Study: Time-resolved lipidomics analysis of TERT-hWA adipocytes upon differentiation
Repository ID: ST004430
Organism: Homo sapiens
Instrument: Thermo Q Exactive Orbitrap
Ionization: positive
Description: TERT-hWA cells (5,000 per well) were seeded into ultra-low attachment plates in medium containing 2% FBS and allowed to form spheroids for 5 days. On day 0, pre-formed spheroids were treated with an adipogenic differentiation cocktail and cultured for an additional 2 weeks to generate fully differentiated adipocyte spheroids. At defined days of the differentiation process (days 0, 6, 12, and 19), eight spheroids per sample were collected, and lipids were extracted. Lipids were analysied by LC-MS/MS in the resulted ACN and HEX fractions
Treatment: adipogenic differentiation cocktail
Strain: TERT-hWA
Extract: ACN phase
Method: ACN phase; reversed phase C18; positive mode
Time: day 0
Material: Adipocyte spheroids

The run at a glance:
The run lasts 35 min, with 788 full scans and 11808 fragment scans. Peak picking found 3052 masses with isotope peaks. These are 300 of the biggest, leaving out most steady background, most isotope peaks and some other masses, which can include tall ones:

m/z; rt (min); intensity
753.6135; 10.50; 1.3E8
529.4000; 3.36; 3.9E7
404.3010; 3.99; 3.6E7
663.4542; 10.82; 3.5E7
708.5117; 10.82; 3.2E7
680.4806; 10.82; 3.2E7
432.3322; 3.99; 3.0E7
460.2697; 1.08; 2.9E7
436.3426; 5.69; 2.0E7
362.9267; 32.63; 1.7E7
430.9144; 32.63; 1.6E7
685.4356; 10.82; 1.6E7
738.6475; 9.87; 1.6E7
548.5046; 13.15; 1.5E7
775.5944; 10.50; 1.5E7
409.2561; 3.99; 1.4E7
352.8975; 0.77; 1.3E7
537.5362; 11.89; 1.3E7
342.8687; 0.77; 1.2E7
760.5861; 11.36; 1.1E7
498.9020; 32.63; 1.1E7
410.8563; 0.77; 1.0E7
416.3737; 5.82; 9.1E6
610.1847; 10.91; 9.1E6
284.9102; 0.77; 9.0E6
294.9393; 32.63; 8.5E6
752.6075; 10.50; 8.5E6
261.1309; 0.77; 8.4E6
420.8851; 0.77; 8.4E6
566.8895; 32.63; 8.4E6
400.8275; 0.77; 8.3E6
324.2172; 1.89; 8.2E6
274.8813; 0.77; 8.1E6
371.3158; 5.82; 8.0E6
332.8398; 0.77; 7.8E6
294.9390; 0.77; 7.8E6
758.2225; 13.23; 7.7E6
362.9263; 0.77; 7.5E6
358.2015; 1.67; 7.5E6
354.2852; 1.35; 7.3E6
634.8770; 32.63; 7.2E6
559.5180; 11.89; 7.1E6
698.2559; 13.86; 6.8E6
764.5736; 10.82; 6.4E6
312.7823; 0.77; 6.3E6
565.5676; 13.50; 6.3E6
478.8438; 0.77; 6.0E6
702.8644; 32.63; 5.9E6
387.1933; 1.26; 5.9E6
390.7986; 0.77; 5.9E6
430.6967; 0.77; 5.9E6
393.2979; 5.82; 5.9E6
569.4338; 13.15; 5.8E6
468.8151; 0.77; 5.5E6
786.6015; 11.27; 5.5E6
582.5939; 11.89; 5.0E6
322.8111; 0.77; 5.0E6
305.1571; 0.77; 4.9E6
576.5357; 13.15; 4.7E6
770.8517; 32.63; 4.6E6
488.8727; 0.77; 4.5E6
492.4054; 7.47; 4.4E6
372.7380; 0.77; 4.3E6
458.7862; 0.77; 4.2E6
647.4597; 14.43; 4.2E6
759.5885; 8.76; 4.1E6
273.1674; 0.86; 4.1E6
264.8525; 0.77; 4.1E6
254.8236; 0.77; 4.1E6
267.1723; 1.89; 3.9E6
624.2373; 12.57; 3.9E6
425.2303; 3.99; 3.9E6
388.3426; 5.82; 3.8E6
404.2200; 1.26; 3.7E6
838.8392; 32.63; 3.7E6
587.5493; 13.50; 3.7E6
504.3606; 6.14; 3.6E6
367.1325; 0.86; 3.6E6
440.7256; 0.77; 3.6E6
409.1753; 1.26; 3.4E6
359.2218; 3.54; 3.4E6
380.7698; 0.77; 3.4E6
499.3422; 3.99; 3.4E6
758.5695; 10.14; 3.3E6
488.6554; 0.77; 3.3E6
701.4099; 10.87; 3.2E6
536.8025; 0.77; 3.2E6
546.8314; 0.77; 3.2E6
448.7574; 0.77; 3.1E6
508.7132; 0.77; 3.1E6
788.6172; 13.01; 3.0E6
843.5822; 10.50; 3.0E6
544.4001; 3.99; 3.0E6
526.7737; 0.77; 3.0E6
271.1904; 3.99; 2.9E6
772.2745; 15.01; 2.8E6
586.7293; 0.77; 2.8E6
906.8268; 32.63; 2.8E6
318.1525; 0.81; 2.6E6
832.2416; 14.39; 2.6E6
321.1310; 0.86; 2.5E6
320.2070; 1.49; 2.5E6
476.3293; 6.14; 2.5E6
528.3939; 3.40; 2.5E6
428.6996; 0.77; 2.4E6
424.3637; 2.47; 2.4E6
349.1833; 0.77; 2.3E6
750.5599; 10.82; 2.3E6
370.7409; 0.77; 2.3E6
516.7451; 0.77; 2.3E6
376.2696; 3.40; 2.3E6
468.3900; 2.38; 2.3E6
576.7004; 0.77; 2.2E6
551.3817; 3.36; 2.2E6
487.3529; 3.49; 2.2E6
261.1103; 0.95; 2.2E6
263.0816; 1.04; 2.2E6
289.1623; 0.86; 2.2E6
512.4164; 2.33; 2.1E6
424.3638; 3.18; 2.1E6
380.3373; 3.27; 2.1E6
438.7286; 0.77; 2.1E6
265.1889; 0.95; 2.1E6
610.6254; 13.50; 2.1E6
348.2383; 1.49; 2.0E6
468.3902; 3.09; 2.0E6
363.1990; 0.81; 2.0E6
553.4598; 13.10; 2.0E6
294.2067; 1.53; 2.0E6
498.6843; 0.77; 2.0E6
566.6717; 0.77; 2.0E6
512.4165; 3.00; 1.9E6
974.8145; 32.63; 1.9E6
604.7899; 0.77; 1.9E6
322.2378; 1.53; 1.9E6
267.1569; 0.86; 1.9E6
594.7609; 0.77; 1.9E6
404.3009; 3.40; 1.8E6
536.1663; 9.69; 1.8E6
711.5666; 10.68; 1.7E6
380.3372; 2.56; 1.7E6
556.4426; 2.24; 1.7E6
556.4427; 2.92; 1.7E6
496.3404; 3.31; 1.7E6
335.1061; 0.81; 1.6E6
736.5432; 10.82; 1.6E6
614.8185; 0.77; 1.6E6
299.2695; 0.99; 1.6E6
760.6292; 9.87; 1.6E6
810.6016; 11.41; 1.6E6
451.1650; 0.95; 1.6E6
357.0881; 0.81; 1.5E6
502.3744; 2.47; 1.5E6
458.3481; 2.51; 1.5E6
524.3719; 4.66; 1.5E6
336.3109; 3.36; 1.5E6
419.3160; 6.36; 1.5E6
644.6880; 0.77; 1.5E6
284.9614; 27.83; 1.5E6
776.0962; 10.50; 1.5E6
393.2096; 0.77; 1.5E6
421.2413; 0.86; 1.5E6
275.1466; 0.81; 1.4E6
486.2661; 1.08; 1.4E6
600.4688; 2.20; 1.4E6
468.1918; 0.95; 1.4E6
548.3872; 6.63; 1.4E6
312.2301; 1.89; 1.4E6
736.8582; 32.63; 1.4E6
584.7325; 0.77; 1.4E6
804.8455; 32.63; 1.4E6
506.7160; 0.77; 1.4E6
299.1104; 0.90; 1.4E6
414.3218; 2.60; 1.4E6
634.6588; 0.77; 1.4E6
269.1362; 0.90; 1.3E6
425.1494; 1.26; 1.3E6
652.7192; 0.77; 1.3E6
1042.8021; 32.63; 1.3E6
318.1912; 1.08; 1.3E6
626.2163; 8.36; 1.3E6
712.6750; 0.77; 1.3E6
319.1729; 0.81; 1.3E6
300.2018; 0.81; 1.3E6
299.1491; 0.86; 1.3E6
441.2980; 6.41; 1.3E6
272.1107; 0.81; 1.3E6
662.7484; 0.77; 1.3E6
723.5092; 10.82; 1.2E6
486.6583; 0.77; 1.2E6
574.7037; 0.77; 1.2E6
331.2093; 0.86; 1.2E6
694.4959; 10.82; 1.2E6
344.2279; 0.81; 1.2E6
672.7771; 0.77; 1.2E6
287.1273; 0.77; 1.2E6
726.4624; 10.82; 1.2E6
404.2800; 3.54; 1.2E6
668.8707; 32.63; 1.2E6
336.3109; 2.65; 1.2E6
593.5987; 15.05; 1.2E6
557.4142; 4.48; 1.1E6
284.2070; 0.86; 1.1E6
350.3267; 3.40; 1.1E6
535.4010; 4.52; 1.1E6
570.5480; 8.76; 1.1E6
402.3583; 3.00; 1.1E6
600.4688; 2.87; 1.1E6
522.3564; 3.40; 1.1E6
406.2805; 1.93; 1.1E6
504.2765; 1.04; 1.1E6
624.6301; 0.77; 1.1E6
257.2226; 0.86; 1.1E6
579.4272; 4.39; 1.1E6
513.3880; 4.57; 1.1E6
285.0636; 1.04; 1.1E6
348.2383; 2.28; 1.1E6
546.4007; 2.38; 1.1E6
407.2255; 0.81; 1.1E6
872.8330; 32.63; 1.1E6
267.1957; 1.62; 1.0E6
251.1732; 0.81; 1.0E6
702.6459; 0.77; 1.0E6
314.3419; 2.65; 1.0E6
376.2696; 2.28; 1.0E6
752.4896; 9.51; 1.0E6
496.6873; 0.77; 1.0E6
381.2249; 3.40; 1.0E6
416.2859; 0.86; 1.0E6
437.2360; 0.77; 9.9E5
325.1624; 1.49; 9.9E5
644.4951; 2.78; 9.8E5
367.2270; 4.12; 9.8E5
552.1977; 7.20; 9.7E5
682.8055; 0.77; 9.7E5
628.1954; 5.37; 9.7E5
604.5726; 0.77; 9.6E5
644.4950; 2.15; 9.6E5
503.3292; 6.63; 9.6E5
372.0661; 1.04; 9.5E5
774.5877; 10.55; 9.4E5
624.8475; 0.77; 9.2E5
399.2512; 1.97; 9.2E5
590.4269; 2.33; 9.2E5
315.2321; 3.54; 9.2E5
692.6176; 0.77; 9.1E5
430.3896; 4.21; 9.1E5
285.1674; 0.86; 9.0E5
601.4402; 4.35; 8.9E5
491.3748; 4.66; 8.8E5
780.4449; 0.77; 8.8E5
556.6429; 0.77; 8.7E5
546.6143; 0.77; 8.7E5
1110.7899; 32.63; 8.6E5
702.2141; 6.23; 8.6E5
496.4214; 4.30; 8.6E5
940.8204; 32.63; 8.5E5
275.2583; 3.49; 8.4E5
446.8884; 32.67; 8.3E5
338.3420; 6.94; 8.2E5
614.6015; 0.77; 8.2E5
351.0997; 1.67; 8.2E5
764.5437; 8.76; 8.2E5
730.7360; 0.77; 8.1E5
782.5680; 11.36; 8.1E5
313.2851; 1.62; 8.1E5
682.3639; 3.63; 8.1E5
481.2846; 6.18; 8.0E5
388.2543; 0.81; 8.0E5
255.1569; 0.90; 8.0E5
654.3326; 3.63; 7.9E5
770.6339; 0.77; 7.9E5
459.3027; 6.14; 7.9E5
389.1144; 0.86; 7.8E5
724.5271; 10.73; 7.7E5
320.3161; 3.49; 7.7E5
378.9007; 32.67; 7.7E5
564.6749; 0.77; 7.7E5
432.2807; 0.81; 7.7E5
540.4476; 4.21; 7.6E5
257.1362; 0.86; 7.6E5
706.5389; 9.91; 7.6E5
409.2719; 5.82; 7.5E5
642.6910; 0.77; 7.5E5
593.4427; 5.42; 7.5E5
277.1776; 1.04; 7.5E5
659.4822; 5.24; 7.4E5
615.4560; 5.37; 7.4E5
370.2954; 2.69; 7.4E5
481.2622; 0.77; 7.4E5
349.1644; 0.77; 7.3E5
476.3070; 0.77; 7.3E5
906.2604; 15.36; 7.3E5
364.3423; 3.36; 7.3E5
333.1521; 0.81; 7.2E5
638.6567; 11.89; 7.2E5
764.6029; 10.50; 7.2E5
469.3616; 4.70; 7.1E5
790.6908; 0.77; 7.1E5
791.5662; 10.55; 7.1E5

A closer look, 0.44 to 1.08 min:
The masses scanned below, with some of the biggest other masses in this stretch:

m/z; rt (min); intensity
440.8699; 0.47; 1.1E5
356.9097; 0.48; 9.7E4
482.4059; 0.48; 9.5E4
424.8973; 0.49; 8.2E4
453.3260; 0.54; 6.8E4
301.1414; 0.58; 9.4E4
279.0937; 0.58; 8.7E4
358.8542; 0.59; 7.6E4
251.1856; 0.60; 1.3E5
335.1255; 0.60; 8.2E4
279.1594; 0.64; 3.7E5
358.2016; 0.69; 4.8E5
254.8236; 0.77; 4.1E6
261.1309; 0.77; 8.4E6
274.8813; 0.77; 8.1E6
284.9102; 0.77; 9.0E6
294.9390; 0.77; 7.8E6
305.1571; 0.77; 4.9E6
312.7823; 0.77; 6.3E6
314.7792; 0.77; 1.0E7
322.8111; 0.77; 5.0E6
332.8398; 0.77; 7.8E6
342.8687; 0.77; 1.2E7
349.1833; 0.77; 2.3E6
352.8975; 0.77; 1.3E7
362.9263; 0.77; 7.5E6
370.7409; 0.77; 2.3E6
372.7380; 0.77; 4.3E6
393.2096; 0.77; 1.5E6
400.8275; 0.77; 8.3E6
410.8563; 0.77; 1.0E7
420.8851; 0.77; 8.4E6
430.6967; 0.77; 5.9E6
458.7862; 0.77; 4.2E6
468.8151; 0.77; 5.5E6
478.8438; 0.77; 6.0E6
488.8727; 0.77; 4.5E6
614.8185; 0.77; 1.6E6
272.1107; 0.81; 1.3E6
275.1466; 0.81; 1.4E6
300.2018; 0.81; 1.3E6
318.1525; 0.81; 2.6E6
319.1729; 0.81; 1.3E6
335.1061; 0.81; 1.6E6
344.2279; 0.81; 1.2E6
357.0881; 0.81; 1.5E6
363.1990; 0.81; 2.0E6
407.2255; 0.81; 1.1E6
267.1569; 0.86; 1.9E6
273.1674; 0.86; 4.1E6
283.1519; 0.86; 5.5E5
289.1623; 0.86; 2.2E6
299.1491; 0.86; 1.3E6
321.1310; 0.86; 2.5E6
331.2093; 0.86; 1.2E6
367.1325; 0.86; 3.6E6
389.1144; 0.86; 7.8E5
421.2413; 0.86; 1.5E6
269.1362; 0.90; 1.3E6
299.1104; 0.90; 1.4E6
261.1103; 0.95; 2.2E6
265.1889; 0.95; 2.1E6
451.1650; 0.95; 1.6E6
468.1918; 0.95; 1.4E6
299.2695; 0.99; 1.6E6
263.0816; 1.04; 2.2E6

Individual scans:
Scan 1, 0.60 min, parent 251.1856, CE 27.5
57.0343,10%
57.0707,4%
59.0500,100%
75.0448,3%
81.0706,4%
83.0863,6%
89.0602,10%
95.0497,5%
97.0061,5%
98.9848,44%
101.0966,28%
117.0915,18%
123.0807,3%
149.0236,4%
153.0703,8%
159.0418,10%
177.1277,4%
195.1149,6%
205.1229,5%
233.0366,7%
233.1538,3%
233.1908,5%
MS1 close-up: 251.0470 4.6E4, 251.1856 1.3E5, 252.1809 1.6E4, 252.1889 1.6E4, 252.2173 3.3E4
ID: Ion C12H27O5+, likely [M+H]+ of C12H26O5; structure open. Confidence 0.98. Class: Organooxygen compounds.
Peaks:
- 117.0915: C6H13O2+
- 101.0966: C6H13O+
- 95.0497: C6H7O+
- 89.0602: C4H9O2+
- 83.0863: C6H11+
- 59.0500: C3H7O+
- 57.0707: C4H9+
- 57.0343: C3H5O+
Candidates for C12H26O5 [M+H]+, with the chance of each:
- Tetrapropylene glycol, CC(O)COC(C)COC(C)COC(C)CO 31%
- 1-[2-[2-(2-hydroxypropoxy)propoxy]propoxy]propan-2-ol, CC(O)COCC(C)OCC(C)OCC(C)O 6%
- 3-[3-[3-(3-hydroxypropoxy)propoxy]propoxy]propan-1-ol, OCCCOCCCOCCCOCCCO 5%
- CC(O)COC(C)COCC(C)OCC(C)O 3%
- other 55%

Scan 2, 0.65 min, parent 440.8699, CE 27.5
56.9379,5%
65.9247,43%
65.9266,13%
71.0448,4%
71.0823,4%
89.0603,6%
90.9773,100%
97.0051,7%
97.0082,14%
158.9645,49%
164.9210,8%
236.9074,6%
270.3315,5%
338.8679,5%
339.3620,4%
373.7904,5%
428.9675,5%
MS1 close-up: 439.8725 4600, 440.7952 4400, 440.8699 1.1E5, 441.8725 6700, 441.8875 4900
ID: Likely inorganic or metal-containing ion. Confidence 0.80.

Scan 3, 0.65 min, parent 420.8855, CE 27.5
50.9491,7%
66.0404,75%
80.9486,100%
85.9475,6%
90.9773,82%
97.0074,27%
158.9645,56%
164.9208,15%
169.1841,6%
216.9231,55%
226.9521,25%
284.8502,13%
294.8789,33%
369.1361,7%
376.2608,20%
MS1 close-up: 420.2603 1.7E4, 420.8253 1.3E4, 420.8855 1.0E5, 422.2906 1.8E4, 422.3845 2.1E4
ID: Likely inorganic or metal-containing ion. Confidence 0.80.

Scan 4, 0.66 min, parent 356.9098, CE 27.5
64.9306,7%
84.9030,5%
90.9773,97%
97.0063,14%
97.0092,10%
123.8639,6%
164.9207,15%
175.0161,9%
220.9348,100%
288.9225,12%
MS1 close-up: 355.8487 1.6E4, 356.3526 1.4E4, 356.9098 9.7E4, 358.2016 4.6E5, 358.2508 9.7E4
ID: Likely inorganic or metal-containing ion. A better scan would help confirm this. Confidence 0.78.

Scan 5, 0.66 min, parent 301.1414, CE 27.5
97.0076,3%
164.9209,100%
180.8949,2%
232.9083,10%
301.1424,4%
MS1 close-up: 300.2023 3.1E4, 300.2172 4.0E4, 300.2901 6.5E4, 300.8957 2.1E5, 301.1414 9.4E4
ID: Ion formula C16H22NaO4+; adduct and structure open. Another ion of the same compound would help confirm this. Some main peaks are unassigned, so the spectrum may be mixed. The spectrum may be mixed.

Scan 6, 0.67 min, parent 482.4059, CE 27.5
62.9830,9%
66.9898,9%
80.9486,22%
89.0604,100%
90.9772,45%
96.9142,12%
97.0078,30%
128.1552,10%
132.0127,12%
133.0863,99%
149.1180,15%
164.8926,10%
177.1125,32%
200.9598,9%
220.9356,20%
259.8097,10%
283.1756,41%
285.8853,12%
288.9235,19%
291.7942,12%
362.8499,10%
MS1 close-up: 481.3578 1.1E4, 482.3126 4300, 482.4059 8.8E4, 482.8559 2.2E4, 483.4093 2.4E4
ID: Ion C25H56NO7+, likely [M+NH4]+ of C25H52O7; structure open. Confidence 0.89. Class: Organooxygen compounds.
Peaks:
- 283.1756: C12H27O7+
- 149.1180: C7H17O3+
Candidates for C25H52O7 [M+NH4]+, with the chance of each:
- CCCCCCCCCCCCCOCCOCCOCCOCCOCCOCCO 33%
- CCCCCCCCCCCC(C)OCCOCCOCCOCCOCCOCCO (in silico) 4%
- other 63%

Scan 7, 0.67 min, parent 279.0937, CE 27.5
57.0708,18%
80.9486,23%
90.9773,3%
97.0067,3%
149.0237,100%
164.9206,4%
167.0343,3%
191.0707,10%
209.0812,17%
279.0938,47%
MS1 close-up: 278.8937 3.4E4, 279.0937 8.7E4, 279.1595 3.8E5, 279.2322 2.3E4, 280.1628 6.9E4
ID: Ion formula probably C18H16OP+. Some main peaks are unassigned, so the spectrum may be mixed. The spectrum may be mixed.

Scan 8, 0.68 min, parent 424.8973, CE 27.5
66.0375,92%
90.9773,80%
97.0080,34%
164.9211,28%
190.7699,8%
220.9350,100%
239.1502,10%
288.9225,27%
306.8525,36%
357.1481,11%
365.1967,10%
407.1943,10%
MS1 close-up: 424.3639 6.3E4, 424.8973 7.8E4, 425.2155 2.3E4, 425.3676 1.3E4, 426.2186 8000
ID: Likely inorganic or metal-containing ion. Confidence 0.80.

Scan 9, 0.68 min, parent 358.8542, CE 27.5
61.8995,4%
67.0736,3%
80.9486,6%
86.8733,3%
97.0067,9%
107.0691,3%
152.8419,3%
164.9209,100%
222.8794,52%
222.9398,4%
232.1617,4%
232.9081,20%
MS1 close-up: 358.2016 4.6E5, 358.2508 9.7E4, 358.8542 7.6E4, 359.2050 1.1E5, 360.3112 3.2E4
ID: Likely inorganic or metal-containing ion. Confidence 0.80. The spectrum may be mixed.

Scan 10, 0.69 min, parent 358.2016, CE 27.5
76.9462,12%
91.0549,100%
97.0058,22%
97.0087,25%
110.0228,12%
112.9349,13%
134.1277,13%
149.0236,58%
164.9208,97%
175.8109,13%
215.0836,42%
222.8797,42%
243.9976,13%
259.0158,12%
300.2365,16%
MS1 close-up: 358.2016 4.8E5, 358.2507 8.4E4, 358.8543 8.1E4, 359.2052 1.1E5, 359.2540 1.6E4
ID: Ion formula probably C21H28NO4+. A better scan would help confirm this. Some main peaks are unassigned, so the spectrum may be mixed.

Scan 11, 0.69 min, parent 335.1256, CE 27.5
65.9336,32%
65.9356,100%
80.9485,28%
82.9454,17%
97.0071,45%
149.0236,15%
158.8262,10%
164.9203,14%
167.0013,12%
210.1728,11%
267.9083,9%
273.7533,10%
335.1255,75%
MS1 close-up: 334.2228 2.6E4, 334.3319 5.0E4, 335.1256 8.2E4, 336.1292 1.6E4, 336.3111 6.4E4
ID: Ion formula C19H20NaO4+; adduct and structure open. Another ion of the same compound would help confirm this. Some main peaks are unassigned, so the spectrum may be mixed.

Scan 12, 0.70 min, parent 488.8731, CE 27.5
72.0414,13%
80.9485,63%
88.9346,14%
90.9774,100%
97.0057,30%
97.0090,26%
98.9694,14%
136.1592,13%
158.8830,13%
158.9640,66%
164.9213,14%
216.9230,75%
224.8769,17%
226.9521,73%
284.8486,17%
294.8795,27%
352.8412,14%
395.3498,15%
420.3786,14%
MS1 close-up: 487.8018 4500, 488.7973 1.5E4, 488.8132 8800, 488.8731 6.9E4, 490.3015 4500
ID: Likely inorganic or metal-containing ion. Confidence 0.80.

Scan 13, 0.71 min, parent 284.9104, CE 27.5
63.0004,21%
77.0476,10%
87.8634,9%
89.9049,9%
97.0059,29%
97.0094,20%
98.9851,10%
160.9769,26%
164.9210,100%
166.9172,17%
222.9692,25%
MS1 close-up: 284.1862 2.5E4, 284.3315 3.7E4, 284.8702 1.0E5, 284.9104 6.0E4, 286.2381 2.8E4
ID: Likely inorganic or metal-containing ion. Confidence 0.80. The spectrum may be mixed.

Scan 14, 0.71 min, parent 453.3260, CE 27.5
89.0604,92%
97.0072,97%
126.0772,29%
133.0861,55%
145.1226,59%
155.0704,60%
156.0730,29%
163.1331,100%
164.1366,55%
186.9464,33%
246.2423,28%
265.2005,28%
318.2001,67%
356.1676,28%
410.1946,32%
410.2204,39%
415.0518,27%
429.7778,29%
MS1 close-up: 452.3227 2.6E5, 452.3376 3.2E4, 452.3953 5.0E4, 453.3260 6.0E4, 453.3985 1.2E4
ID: Ion formula C22H46NO8+; adduct and structure open. What was isolated is the M+1 isotope of that ion.

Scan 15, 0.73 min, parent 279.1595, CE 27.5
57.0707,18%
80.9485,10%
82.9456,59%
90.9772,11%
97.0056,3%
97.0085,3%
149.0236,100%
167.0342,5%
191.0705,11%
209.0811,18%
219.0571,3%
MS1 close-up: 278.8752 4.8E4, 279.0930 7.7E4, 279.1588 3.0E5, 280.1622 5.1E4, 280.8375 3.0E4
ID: Ion formula C16H23O4+; adduct and structure open. Confidence 0.97. Class: Benzene and substituted derivatives.
Peaks:
- 209.0811: C11H13O4+ (loss of C5H10)
- 191.0705: C11H11O3+ (loss of C5H12O)
- 167.0342: C8H7O4+
- 149.0236: C8H5O3+
- 57.0707: C4H9+
Candidates for C16H22O4 [M+H]+, with the chance of each:
- Diisobutyl phthalate, CC(C)COC(=O)c1ccccc1C(=O)OCC(C)C 16%
- O=C1CCC2(CC1)OOC1(O2)C2CC3CC(C2)CC1C3 3%
- other 81%

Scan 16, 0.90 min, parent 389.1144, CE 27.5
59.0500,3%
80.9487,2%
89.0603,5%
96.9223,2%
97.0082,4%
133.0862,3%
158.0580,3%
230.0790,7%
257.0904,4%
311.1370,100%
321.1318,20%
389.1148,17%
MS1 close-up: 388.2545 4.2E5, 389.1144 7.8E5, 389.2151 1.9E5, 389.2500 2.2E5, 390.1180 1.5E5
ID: Tentatively COC(=O)C(NC(=O)Cc1ccccc1)C1NC(C(=O)O)C(C)(C)S1 (C17H22N2O5S, [M+Na]+). Another ion of the same compound would help confirm this. Confidence 0.67.
Peaks:
- 389.1148: precursor
- 311.1370: C16H20N2NaO3+ (loss of CH2O2S)
- 257.0904: C12H14N2NaO3+
- 230.0790: C11H13NNaO3+
- 97.0082: C3H6NaS+

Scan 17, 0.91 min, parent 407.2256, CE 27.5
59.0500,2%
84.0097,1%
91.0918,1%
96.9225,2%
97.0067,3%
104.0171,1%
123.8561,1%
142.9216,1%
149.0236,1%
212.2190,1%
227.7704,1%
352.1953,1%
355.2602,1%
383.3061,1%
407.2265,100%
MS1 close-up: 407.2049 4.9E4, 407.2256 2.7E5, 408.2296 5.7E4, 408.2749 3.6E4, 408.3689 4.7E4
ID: Ion formula probably C17H36NaO9+. Another ion of the same compound would help confirm this.

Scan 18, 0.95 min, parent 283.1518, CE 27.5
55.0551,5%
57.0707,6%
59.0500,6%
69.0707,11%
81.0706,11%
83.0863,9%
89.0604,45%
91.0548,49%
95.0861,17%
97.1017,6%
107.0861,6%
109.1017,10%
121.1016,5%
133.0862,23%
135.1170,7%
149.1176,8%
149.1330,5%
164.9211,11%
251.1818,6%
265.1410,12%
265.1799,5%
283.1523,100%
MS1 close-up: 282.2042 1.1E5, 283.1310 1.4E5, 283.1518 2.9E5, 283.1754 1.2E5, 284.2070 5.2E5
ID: Ion formula probably C13H24NaO5+. A better scan would help confirm this. Confidence 0.76. The spectrum may be mixed.
Peaks:
- 283.1523: precursor
- 265.1410: C13H22NaO4+ (loss of H2O)
- 149.1330: C11H17+
- 149.1176: C7H17O3+
- 135.1170: C10H15+
- 133.0862: C6H13O3+
- 121.1016: C9H13+
- 109.1017: C8H13+
- 107.0861: C8H11+
- 97.1017: C7H13+
- 95.0861: C7H11+
- 91.0548: C7H7+
- 89.0604: C4H9O2+
- 83.0863: C6H11+
- 81.0706: C6H9+
- 69.0707: C5H9+
- 59.0500: C3H7O+
- 57.0707: C4H9+
- 55.0551: C4H7+

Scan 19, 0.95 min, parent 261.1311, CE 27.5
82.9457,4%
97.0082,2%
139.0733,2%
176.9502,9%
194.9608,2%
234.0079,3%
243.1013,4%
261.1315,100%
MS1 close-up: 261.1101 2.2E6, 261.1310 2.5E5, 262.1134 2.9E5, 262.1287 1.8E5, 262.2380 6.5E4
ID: Ion formula C10H22NaO6+; adduct and structure open. A better scan would help confirm this. The spectrum may be mixed.

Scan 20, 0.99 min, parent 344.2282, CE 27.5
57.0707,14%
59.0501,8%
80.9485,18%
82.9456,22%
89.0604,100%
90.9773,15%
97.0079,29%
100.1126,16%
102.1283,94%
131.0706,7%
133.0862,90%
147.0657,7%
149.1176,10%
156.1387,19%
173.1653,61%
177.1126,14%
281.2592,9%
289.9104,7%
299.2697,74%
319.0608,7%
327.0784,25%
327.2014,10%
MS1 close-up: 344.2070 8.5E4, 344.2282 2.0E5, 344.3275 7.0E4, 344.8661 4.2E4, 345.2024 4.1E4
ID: Ion formula probably C14H34NO8+. Confidence 0.90. The spectrum may be mixed.
Peaks:
- 327.2014: C14H31O8+ (loss of NH3)
- 177.1126: C8H17O4+
- 156.1387: C9H18NO+
- 149.1176: C7H17O3+
- 147.0657: C6H11O4+
- 133.0862: C6H13O3+
- 131.0706: C6H11O3+
- 89.0604: C4H9O2+
- 59.0501: C3H7O+
- 57.0707: C4H9+

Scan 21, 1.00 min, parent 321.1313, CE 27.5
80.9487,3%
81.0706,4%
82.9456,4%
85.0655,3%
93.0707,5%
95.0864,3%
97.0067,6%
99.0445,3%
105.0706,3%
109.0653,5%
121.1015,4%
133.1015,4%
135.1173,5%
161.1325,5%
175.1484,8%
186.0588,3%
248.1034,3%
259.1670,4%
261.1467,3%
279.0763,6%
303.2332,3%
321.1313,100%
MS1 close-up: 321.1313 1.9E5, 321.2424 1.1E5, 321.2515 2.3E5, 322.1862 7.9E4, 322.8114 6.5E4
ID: Ion C15H22NaO6+, likely [M+Na]+ of C15H22O6; structure open. Another ion of the same compound would help confirm this. Confidence 0.92.
Peaks:
- 321.1313: precursor
- 248.1034: C12H17NaO4+•
- 175.1484: C13H19+
- 161.1325: C12H17+
- 135.1173: C10H15+
- 133.1015: C10H13+
- 121.1015: C9H13+
- 109.0653: C7H9O+
- 105.0706: C8H9+
- 99.0445: C5H7O2+
- 95.0864: C7H11+
- 93.0707: C7H9+
- 85.0655: C5H9O+
- 81.0706: C6H9+

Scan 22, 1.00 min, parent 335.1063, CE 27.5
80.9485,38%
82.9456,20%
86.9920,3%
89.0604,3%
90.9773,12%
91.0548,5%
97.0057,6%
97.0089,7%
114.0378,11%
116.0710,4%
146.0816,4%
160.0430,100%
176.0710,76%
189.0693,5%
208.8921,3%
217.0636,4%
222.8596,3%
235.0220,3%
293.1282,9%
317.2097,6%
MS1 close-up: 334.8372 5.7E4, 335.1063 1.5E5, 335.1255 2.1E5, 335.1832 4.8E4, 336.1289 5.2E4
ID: [M+H]+ of C16H18N2O4S; probably Penicillin G, CC1(C)SC2C(NC(=O)Cc3ccccc3)C(=O)N2C1C(=O)O or a near isomer. Confidence 0.78. Class: Peptidomimetics. The spectrum may be mixed.
Peaks:
- 189.0693: C7H13N2O2S+
- 176.0710: C10H10NO2+
- 160.0430: C6H10NO2S+
- 146.0816: C6H12NO3+
- 114.0378: C5H8NS+
- 91.0548: C7H7+

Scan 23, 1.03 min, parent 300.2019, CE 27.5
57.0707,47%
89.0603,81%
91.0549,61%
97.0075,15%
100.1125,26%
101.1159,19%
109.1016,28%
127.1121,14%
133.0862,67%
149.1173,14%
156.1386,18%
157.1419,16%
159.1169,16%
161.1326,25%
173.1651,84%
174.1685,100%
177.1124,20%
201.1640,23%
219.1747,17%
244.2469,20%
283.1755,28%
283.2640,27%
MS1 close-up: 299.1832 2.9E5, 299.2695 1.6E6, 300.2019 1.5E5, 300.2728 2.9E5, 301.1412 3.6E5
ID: Ion formula probably C12H30NO7+. A better scan would help confirm this. The spectrum may be mixed.

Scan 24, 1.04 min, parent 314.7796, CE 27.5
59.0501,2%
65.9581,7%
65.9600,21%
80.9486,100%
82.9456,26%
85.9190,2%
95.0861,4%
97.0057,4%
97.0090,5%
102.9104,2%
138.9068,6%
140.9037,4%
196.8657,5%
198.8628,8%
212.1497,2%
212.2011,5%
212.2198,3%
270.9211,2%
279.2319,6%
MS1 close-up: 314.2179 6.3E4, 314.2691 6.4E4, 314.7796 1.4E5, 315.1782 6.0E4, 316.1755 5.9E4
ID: Likely inorganic or metal-containing ion. Confidence 0.80. The spectrum may be mixed.

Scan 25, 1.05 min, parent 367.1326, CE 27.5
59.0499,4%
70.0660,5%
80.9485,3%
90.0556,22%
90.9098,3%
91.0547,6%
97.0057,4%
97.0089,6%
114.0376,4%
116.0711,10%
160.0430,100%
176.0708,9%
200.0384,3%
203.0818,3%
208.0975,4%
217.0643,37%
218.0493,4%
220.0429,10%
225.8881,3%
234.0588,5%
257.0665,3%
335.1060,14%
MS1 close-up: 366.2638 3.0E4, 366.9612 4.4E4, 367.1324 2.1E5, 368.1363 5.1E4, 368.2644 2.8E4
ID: Appears at about the same time as scan 16, and the two masses fit one molecule, C17H22N2O5S, as [M+Na]+ there and [M+H]+ here. [M+H]+ of C17H22N2O5S, probably COC(=O)C(NC(=O)Cc1ccccc1)C1NC(C(=O)O)C(C)(C)S1. Confidence 0.71. Class: Carboxylic acids and derivatives.
Peaks:
- 335.1060: C16H19N2O4S+ (loss of CH4O)
- 234.0588: C12H12NO2S+
- 220.0429: C11H10NO2S+
- 218.0493: C8H12NO4S+
- 217.0643: C8H13N2O3S+
- 208.0975: C11H14NO3+
- 176.0708: C10H10NO2+
- 160.0430: C6H10NO2S+
- 116.0711: C5H10NO2+
- 114.0376: C5H8NS+
- 91.0547: C7H7+ benzyl/tropylium
- 90.0556: C3H8NO2+
- 70.0660: C4H8N+
Candidates for C17H22N2O5S [M+H]+, with the chance of each:
- COC(=O)C(NC(=O)Cc1ccccc1)C1NC(C(=O)O)C(C)(C)S1 71%
- other 29%

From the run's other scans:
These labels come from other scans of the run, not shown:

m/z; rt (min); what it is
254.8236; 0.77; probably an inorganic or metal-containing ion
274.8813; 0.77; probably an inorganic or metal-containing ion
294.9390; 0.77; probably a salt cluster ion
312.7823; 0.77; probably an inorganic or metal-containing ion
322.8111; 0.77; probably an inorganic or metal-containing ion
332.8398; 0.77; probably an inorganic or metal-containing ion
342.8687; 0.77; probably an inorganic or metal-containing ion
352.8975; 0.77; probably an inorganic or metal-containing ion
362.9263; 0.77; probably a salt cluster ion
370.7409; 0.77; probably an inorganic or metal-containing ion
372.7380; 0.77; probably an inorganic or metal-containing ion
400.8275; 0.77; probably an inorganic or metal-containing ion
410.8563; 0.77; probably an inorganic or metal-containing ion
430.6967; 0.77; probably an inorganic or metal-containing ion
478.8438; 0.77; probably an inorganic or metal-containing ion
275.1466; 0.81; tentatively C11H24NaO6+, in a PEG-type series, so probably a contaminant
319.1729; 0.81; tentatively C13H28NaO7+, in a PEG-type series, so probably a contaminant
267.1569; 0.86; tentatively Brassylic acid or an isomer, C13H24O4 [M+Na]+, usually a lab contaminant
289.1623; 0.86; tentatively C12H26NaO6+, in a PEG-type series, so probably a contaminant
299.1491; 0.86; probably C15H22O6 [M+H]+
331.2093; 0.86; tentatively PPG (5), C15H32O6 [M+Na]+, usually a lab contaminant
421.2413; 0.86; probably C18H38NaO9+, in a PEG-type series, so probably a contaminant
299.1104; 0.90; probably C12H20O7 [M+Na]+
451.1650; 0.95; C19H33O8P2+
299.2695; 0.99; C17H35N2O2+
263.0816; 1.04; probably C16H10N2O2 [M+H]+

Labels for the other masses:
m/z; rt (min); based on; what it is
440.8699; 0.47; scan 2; probably an inorganic or metal-containing ion
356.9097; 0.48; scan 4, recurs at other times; probably an inorganic or metal-containing ion (perhaps background, or a peak's tail)
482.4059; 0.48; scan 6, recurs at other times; probably C25H52O7 [M+NH4]+ (perhaps background, or a peak's tail)
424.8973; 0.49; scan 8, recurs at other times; probably an inorganic or metal-containing ion (perhaps background, or a peak's tail)
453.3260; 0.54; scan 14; perhaps an isotope peak of C22H46NO8+
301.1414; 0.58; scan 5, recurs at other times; probably C16H22NaO4+ (the spectrum may be mixed) (perhaps background, or a peak's tail)
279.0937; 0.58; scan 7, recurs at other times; tentatively C18H16OP+ (the spectrum may be mixed) (perhaps background, or a peak's tail)
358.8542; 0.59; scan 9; probably an inorganic or metal-containing ion
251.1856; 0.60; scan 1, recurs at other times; probably C12H26O5 [M+H]+ (perhaps background, or a peak's tail)
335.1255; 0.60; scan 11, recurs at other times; probably C19H20NaO4+ (the spectrum may be mixed) (perhaps background, or a peak's tail)
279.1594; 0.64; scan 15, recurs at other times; C16H23O4+ (perhaps background, or a peak's tail)
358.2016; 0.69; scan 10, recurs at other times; tentatively C21H28NO4+ (the spectrum may be mixed) (perhaps background, or a peak's tail)
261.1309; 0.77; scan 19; probably C10H22NaO6+ (the spectrum may be mixed), in a PEG-type series, so probably a contaminant
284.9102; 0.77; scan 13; probably an inorganic or metal-containing ion
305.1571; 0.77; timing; probably [M+Na]+ of the molecule that gives 300.2018 (tentatively C12H26O7), in a PEG-type series, so probably a contaminant
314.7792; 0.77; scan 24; probably an inorganic or metal-containing ion
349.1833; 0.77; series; likely an ethoxylated polymer, in a series 44.026 Da apart in neutral mass
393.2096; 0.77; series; likely an ethoxylated polymer, in a series 44.026 Da apart in neutral mass
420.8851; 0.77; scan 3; probably an inorganic or metal-containing ion
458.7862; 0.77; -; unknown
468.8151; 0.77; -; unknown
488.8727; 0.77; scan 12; probably an inorganic or metal-containing ion
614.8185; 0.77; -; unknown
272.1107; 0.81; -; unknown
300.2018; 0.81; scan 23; tentatively C12H30NO7+ (the spectrum may be mixed), which with 305.1571 fits [M+NH4]+ of C12H26O7, in a PEG-type series, so probably a contaminant
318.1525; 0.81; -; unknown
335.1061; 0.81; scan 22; likely Penicillin G or an isomer, C16H18N2O4S [M+H]+ (the spectrum may be mixed)
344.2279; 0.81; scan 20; tentatively C14H34NO8+ (the spectrum may be mixed), in a PEG-type series, so probably a contaminant
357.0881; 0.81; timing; probably [M+Na]+ of the molecule that gives 335.1061 (likely Penicillin G or an isomer)
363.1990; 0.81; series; likely an ethoxylated polymer, in a series 44.026 Da apart in neutral mass
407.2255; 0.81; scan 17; tentatively C17H36NaO9+, in a PEG-type series, so probably a contaminant
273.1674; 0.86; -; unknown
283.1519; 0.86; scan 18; tentatively C13H24NaO5+ (the spectrum may be mixed)
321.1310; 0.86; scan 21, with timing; probably [M+Na]+ of the molecule that gives 299.1491 (C15H22O6)
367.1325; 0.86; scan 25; likely COC(=O)C(NC(=O)Cc1ccccc1)C1NC(C(=O)O)C(C)(C)S1, C17H22N2O5S [M+H]+
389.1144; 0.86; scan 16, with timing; probably [M+Na]+ of the molecule that gives 367.1325 (C17H22N2O5S)
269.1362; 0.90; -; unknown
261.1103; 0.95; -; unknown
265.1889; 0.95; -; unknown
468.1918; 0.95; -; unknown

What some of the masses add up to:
- At 0.81 min, 2 masses probably come from one molecule, likely Penicillin G or an isomer (C16H18N2O4S): 335.1061 [M+H]+ and 357.0881 [M+Na]+.
- At 0.81 min, 2 masses probably come from one molecule, C12H26O7, in a PEG-type series, so probably a contaminant: 300.2018 [M+NH4]+ and 305.1571 [M+Na]+.
- At 0.86 min, 2 masses probably come from one molecule, likely COC(=O)C(NC(=O)Cc1ccccc1)C1NC(C(=O)O)C(C)(C)S1 (C17H22N2O5S): 367.1325 [M+H]+ and 389.1144 [M+Na]+.
- At 0.86 min, 2 masses probably come from one molecule, C15H22O6: 299.1491 [M+H]+ and 321.1310 [M+Na]+.